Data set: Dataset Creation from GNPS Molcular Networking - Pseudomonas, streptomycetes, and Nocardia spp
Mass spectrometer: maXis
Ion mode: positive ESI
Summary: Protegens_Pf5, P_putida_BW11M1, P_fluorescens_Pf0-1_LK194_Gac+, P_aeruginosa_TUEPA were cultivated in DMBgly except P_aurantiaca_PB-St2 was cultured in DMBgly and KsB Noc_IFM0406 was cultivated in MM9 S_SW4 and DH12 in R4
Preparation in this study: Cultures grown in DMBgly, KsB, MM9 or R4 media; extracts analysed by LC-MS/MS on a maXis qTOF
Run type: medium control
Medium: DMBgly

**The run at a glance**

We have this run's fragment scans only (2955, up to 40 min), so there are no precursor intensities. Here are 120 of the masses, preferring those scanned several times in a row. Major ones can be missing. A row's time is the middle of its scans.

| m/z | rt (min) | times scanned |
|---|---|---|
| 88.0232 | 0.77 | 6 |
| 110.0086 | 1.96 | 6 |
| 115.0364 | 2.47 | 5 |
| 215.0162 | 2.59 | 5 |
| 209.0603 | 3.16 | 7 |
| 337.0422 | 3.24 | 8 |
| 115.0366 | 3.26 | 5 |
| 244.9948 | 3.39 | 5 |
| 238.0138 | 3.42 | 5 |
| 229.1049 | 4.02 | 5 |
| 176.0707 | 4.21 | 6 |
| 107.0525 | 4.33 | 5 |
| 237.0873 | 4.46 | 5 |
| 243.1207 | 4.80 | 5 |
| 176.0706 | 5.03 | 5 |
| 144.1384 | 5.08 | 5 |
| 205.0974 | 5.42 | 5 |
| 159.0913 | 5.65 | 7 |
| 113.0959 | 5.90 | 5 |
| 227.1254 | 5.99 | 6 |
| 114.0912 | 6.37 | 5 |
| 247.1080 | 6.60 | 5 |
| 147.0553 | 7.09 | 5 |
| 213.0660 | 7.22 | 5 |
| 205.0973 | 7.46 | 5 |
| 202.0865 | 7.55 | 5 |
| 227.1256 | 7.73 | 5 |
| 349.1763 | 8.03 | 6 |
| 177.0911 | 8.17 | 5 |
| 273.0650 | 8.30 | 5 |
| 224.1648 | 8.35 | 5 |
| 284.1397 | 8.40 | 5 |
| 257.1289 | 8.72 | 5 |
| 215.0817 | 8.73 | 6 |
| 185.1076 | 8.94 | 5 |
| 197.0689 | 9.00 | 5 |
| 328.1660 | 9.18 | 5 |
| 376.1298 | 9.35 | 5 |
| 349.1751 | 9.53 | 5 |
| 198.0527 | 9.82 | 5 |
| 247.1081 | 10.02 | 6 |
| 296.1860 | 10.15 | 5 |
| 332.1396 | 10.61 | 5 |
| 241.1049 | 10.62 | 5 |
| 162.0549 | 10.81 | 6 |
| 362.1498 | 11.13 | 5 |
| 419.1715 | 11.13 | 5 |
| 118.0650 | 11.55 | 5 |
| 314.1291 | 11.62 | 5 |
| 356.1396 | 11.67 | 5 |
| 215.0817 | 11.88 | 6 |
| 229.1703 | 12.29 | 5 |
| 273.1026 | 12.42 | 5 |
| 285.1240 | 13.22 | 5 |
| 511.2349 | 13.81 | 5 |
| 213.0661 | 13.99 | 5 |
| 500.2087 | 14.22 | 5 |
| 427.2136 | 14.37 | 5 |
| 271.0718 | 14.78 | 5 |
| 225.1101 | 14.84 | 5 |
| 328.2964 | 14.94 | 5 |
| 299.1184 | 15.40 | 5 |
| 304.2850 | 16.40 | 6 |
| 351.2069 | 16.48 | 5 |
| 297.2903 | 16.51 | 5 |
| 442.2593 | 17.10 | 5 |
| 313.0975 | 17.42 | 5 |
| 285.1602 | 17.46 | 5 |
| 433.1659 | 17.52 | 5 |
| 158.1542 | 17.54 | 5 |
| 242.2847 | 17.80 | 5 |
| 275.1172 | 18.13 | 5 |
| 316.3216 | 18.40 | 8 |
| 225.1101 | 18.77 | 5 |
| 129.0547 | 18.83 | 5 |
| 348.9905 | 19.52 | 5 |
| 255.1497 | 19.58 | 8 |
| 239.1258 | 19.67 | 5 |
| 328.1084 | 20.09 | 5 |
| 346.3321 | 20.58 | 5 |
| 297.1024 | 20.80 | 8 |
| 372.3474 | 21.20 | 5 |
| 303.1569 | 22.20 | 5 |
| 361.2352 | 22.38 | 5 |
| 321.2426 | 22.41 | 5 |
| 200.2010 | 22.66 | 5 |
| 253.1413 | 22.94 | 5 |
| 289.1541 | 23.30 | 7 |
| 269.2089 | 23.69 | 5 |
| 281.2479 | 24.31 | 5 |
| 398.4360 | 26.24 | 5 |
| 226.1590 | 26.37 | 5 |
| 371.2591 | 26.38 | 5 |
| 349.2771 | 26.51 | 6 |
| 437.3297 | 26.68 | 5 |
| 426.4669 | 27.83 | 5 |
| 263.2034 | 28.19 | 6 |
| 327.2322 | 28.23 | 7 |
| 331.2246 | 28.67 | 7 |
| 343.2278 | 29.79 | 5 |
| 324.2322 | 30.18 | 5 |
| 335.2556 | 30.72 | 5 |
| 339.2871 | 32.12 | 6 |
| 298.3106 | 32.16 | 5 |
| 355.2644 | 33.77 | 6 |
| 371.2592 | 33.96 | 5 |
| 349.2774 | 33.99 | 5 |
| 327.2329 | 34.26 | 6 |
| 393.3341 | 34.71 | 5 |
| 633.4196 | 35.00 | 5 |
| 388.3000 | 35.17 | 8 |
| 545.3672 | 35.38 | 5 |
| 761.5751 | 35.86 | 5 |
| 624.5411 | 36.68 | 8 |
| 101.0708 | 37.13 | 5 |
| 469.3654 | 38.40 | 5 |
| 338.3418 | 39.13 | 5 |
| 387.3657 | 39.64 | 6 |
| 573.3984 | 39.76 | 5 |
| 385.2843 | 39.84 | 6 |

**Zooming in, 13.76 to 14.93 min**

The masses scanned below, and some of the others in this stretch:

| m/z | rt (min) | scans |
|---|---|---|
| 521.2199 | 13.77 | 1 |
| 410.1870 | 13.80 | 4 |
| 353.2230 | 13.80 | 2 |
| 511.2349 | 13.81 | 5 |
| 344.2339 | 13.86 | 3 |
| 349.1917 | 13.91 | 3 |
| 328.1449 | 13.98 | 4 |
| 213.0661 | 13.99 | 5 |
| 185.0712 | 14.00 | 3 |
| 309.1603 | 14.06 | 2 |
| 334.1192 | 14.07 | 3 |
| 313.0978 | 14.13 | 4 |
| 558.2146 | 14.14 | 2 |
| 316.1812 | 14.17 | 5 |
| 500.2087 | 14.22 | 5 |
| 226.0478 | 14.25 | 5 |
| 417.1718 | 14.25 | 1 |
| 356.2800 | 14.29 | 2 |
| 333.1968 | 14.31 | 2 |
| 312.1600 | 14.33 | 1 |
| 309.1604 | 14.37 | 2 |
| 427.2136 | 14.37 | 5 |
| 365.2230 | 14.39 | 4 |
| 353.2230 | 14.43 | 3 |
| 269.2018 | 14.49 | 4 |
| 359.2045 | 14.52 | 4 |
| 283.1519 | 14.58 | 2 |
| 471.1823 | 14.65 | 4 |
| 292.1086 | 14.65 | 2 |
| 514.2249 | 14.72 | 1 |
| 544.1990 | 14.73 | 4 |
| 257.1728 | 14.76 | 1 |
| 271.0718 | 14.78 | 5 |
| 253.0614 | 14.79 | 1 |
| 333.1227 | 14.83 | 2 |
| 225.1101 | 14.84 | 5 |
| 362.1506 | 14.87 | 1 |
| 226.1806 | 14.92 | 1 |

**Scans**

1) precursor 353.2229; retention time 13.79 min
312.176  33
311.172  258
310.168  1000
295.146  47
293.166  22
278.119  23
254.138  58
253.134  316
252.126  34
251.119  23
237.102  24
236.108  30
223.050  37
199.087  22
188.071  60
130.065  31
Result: Best ion formula, uncertain: C22H29N2O2+. (p = 0.85)

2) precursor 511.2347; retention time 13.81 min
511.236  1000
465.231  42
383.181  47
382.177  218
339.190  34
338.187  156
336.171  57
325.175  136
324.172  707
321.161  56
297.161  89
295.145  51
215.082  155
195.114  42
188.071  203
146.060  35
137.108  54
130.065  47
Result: Fragments with one fitting formula: 137.108 C8H13N2+, 130.065 C9H8N+. No confident formula. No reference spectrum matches.

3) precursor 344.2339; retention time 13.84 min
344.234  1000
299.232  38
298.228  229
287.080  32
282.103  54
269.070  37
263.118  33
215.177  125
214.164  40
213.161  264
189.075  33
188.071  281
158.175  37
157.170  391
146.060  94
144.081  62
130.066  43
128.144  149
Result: Losses from the precursor: CH2O2 to 298.228. C20H30N3O2+; most likely C20H29N3O2 as [M+H]+. No structure assigned. (p = 0.75)

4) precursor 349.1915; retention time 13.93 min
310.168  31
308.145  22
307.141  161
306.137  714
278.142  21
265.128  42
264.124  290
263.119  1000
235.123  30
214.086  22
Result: Best ion formula, uncertain: C22H25N2O2+. (p = 0.51)

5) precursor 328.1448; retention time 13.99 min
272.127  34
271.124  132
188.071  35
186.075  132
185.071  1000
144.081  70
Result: Fragments with one fitting formula: 144.081 C10H10N+. Formula candidates: C21H18N3O+, score 0.73. The first would be C21H17N3O as [M+H]+. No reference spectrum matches.

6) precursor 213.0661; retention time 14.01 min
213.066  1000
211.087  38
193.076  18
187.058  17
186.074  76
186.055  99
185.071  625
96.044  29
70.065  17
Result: Losses from the precursor: HCN to 186.055, CO to 185.071. [M+H]+ of C12H8N2O2, probably 2-Amino-3H-phenoxazin-3-one, Nc1cc2nc3ccccc3oc-2cc1=O. (p = 0.89). Likely class: Benzoxazines.
Candidates for C12H8N2O2 [M+H]+, with the chance of each: 0.89 2-Amino-3H-phenoxazin-3-one, Nc1cc2nc3ccccc3oc-2cc1=O | 0.11 other

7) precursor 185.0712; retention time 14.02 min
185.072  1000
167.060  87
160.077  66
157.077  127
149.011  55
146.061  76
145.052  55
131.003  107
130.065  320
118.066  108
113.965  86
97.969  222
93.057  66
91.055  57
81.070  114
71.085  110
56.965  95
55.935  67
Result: Losses from the precursor: H2O to 167.060, CO to 157.077. Best ion formula, uncertain: C11H9N2O+. May be an in-source fragment.

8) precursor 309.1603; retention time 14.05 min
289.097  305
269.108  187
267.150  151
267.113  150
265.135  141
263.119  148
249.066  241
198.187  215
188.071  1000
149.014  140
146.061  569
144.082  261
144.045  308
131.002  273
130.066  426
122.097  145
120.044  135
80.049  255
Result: Losses from the precursor: C2H2O to 267.150, C3H6 to 267.113, C2H6O to 263.119. Best ion formula, uncertain: C19H21N2O2+. (p = 0.63)

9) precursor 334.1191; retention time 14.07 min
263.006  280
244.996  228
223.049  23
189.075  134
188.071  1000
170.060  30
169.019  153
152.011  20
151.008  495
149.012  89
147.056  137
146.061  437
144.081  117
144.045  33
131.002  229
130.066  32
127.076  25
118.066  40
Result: Probably not a sample metabolite as such: calcium adduct ion, CaC9H27N2O6Cl+. (p = 0.51)

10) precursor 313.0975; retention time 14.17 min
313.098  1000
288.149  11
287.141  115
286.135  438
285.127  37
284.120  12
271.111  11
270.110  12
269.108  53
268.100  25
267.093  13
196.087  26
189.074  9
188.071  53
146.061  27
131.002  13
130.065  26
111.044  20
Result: Losses from the precursor: CO2 to 269.108. Fragments with one fitting formula: 130.065 C9H8N+. No confident formula. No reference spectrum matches.

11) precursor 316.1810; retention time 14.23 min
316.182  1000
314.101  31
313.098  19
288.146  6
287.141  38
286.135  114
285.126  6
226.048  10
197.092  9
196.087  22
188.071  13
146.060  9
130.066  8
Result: C21H22N3+; most likely C21H21N3 as [M+H]+. No structure assigned. A better scan would help confirm this. (p = 0.73).
Candidates for C21H21N3 [M+H]+, with the chance of each: 0.27 5-ethyl-6-phenyl-6H-phenanthridine-3,8-diamine, CCN1c2cc(N)ccc2-c2ccc(N)cc2C1c1ccccc1 | 0.73 other

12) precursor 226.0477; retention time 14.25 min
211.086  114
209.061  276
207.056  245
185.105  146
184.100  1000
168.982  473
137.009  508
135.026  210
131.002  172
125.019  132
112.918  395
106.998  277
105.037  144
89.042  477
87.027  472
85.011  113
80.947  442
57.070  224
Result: Fragments with one fitting formula: 57.070 C4H9+. No confident formula. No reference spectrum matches.

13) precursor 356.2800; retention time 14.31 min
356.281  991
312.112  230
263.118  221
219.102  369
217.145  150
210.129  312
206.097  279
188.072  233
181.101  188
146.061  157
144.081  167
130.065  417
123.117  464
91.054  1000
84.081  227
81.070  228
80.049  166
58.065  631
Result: C20H38NO4+; most likely C20H37NO4 as [M+H]+. No structure assigned. (p = 0.75)

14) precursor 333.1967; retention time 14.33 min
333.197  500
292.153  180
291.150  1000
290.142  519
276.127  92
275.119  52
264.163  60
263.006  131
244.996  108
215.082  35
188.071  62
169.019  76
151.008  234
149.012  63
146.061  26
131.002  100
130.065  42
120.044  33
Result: Likely metal adduct ion. (p = 0.52)

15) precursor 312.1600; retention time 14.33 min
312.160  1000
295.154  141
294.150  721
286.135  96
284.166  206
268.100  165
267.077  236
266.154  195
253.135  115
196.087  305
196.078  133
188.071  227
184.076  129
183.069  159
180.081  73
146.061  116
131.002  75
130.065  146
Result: Ion formula C19H22NO3+; adduct and structure open. (p = 0.92)

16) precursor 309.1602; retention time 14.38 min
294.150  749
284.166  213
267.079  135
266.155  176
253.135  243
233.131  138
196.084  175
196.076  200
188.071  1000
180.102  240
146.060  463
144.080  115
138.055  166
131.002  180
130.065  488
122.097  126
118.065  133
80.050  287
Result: Losses from the precursor: HNCO to 266.155. Fragments with one fitting formula: 138.055 C7H8NO2+, 130.065 C9H8N+, 122.097 C8H12N+, 118.065 C8H8N+, 80.050 C5H6N+. Often a marker: 130.065 (indole methylene); isomers are possible. Formula candidates: C19H21N2O2+, score 0.57. The first would be C19H20N2O2 as [M+H]+. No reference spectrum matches.

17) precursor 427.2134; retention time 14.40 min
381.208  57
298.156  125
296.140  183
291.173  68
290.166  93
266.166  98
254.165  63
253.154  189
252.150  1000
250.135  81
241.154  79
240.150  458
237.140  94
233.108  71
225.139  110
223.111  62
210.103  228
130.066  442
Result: Fragments with one fitting formula: 130.066 C9H8N+. Often a marker: 130.066 (indole methylene); isomers are possible. Formula candidates: C26H27N4O2+, score 0.31. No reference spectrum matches.

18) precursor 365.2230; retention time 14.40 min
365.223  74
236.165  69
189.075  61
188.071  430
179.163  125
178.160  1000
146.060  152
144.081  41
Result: Ion formula C23H29N2O2+; adduct and structure open. (p = 0.97)

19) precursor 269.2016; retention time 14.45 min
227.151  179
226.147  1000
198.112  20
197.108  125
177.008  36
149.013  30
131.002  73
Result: C18H25N2+; most likely C18H24N2 as [M+H]+. No structure assigned. (p = 0.86).
Candidates for C18H24N2 [M+H]+, with the chance of each: 0.20 N-propyl-4-[4-(propylamino)phenyl]aniline, CCCNc1ccc(-c2ccc(NCCC)cc2)cc1 | 0.05 1-N-phenyl-4-N,4-N-dipropylbenzene-1,4-diamine, CCCN(CCC)c1ccc(Nc2ccccc2)cc1 | 0.75 other

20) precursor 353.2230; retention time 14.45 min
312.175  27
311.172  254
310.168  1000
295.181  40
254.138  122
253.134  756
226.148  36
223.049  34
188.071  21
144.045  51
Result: Best ion formula, uncertain: C22H29N2O2+. (p = 0.85)

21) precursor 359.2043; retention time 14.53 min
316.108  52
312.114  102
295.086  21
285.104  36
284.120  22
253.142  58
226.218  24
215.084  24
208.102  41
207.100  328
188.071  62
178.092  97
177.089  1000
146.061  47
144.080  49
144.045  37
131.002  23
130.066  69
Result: Ion formula C14H27N6O5+; adduct and structure open. A better scan would help confirm this. (p = 0.92)

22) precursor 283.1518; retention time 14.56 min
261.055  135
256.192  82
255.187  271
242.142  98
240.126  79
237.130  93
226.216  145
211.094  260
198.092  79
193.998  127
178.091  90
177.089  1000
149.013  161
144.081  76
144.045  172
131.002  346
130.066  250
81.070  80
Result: Fragments with one fitting formula: 144.081 C10H10N+, 130.066 C9H8N+, 81.070 C6H9+. Often a marker: 130.066 (indole methylene); isomers are possible. No confident formula. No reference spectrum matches.

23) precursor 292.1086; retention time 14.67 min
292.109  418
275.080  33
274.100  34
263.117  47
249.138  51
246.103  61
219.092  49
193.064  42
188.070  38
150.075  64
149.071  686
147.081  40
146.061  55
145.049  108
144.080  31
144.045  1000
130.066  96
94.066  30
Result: C17H14N3O2+; most likely C17H13N3O2 as [M+H]+. No structure assigned. (p = 0.85).
Candidates for C17H13N3O2 [M+H]+, with the chance of each: 0.19 1H-benzimidazol-2-ylmethyl 1H-indole-3-carboxylate, O=C(OCc1nc2ccccc2[nH]1)c1c[nH]c2ccccc12 | 0.09 O=C(C(=O)c1c[nH]c2ccccc12)C1=CC2C=NNC2C=C1 | 0.72 other

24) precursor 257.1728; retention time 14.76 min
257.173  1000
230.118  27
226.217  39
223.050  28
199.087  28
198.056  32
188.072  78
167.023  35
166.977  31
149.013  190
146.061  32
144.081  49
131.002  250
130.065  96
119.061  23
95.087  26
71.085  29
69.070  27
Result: Fragments with one fitting formula: 119.061 C7H7N2+, 71.085 C5H11+. No confident formula. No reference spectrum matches.

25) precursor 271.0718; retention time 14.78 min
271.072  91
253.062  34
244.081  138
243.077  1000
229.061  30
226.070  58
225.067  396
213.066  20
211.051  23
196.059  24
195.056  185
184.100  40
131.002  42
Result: C14H11N2O4+; most likely C14H10N2O4 as [M+H]+. No structure assigned. (p = 0.99). Likely class: Harmala alkaloids.
Candidates for C14H10N2O4 [M+H]+, with the chance of each: 0.09 O=C(O)c1cc2c([nH]c3ccccc32)c(C(=O)CO)n1 (in silico) | 0.06 COC(=O)c1cc2c([nH]c3ccccc32)c(C(=O)O)n1 | 0.03 1-methoxycarbonyl-9H-pyrido[3,4-b]indole-3-carboxylic acid, COC(=O)c1nc(C(=O)O)cc2c1[nH]c1ccccc12 | 0.82 other

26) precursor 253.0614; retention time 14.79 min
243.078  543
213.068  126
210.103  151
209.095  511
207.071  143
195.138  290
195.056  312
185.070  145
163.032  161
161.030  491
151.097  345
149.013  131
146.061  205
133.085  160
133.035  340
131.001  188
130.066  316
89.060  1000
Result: Best ion formula, uncertain: C14H9N2O3+. This ion alone may not settle the call. Some main peaks are unassigned, so the spectrum may be mixed.

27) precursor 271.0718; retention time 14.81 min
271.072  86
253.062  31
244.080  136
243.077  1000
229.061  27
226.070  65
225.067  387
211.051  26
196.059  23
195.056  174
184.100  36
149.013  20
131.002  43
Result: C14H11N2O4+; most likely C14H10N2O4 as [M+H]+. No structure assigned. (p = 0.99). Likely class: Harmala alkaloids.
Candidates for C14H10N2O4 [M+H]+, with the chance of each: 0.09 O=C(O)c1cc2c([nH]c3ccccc32)c(C(=O)CO)n1 (in silico) | 0.06 COC(=O)c1cc2c([nH]c3ccccc32)c(C(=O)O)n1 | 0.03 1-methoxycarbonyl-9H-pyrido[3,4-b]indole-3-carboxylic acid, COC(=O)c1nc(C(=O)O)cc2c1[nH]c1ccccc12 | 0.82 other

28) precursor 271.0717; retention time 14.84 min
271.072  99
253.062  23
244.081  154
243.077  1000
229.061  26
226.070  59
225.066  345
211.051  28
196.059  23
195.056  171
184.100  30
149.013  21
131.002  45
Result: C14H11N2O4+; most likely C14H10N2O4 as [M+H]+. No structure assigned. (p = 0.99). Likely class: Harmala alkaloids.
Candidates for C14H10N2O4 [M+H]+, with the chance of each: 0.09 O=C(O)c1cc2c([nH]c3ccccc32)c(C(=O)CO)n1 (in silico) | 0.06 COC(=O)c1cc2c([nH]c3ccccc32)c(C(=O)O)n1 | 0.03 1-methoxycarbonyl-9H-pyrido[3,4-b]indole-3-carboxylic acid, COC(=O)c1nc(C(=O)O)cc2c1[nH]c1ccccc12 | 0.82 other

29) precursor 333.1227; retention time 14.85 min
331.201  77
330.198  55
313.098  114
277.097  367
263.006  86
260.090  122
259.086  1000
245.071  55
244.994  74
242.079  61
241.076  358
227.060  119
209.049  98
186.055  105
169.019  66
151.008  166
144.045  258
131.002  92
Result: C20H17N2O3+; most likely C20H16N2O3 as [M+H]+. No structure assigned. (p = 0.83)

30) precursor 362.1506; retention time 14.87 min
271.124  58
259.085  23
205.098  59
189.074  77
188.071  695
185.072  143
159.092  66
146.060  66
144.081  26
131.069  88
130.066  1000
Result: C21H19N3O3, seen as [M+H]+. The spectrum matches Indole-3-acetyl-L-tryptophan, O=C(O)C(Cc1c[nH]c2ccccc12)N=C(O)Cc1c[nH]c2ccccc12 (MSI level 2). Class: Organic acids and derivatives / Carboxylic acids and derivatives.

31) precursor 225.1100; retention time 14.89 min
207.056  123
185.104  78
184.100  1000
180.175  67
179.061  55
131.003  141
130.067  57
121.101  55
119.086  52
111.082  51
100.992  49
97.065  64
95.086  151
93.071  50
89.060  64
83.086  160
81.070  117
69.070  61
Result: Best ion formula, uncertain: C10H18NaO4+. The call may need more than this one scan. Some main peaks are unassigned, so the spectrum may be mixed.

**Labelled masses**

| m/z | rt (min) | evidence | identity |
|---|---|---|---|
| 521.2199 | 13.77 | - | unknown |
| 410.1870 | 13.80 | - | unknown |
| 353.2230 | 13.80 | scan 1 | tentatively C22H29N2O2+ |
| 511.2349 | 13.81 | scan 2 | unknown |
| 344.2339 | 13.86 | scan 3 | probably C20H29N3O2 [M+H]+ |
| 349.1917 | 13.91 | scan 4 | tentatively C22H25N2O2+ |
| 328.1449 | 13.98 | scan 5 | unknown |
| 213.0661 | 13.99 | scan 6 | likely 2-Amino-3H-phenoxazin-3-one, C12H8N2O2 [M+H]+ |
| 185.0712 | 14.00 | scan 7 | tentatively C11H9N2O+ |
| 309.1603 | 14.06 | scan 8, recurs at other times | tentatively C19H21N2O2+ (perhaps background, or a peak's tail) |
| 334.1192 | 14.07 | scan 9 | probably a calcium adduct ion |
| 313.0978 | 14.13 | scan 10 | unknown |
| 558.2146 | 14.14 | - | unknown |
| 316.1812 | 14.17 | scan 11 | probably C21H21N3 [M+H]+ |
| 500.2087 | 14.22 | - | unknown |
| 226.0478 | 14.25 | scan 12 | unknown |
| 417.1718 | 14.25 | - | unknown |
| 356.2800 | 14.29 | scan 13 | probably C20H37NO4 [M+H]+ |
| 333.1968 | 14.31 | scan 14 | probably a metal adduct ion |
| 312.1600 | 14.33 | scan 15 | C19H22NO3+ |
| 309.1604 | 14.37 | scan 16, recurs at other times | unknown (perhaps background, or a peak's tail) |
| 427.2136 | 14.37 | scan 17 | unknown |
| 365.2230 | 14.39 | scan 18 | C23H29N2O2+ |
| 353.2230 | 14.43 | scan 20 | tentatively C22H29N2O2+ |
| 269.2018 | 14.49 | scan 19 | probably C18H24N2 [M+H]+ |
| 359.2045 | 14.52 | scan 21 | probably C14H27N6O5+ |
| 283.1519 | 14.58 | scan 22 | unknown |
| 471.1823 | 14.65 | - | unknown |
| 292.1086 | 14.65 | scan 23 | probably C17H13N3O2 [M+H]+ |
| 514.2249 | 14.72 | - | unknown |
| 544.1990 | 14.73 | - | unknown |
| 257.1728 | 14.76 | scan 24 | unknown |
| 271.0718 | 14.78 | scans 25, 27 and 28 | probably C14H10N2O4 [M+H]+ |
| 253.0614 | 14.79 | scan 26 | tentatively C14H9N2O3+ (the spectrum may be mixed) |
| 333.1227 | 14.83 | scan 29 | probably C20H16N2O3 [M+H]+ |
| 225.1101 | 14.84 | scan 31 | tentatively C10H18NaO4+ (the spectrum may be mixed) |
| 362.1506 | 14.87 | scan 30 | putatively Indole-3-acetyl-L-tryptophan, C21H19N3O3 [M+H]+ |
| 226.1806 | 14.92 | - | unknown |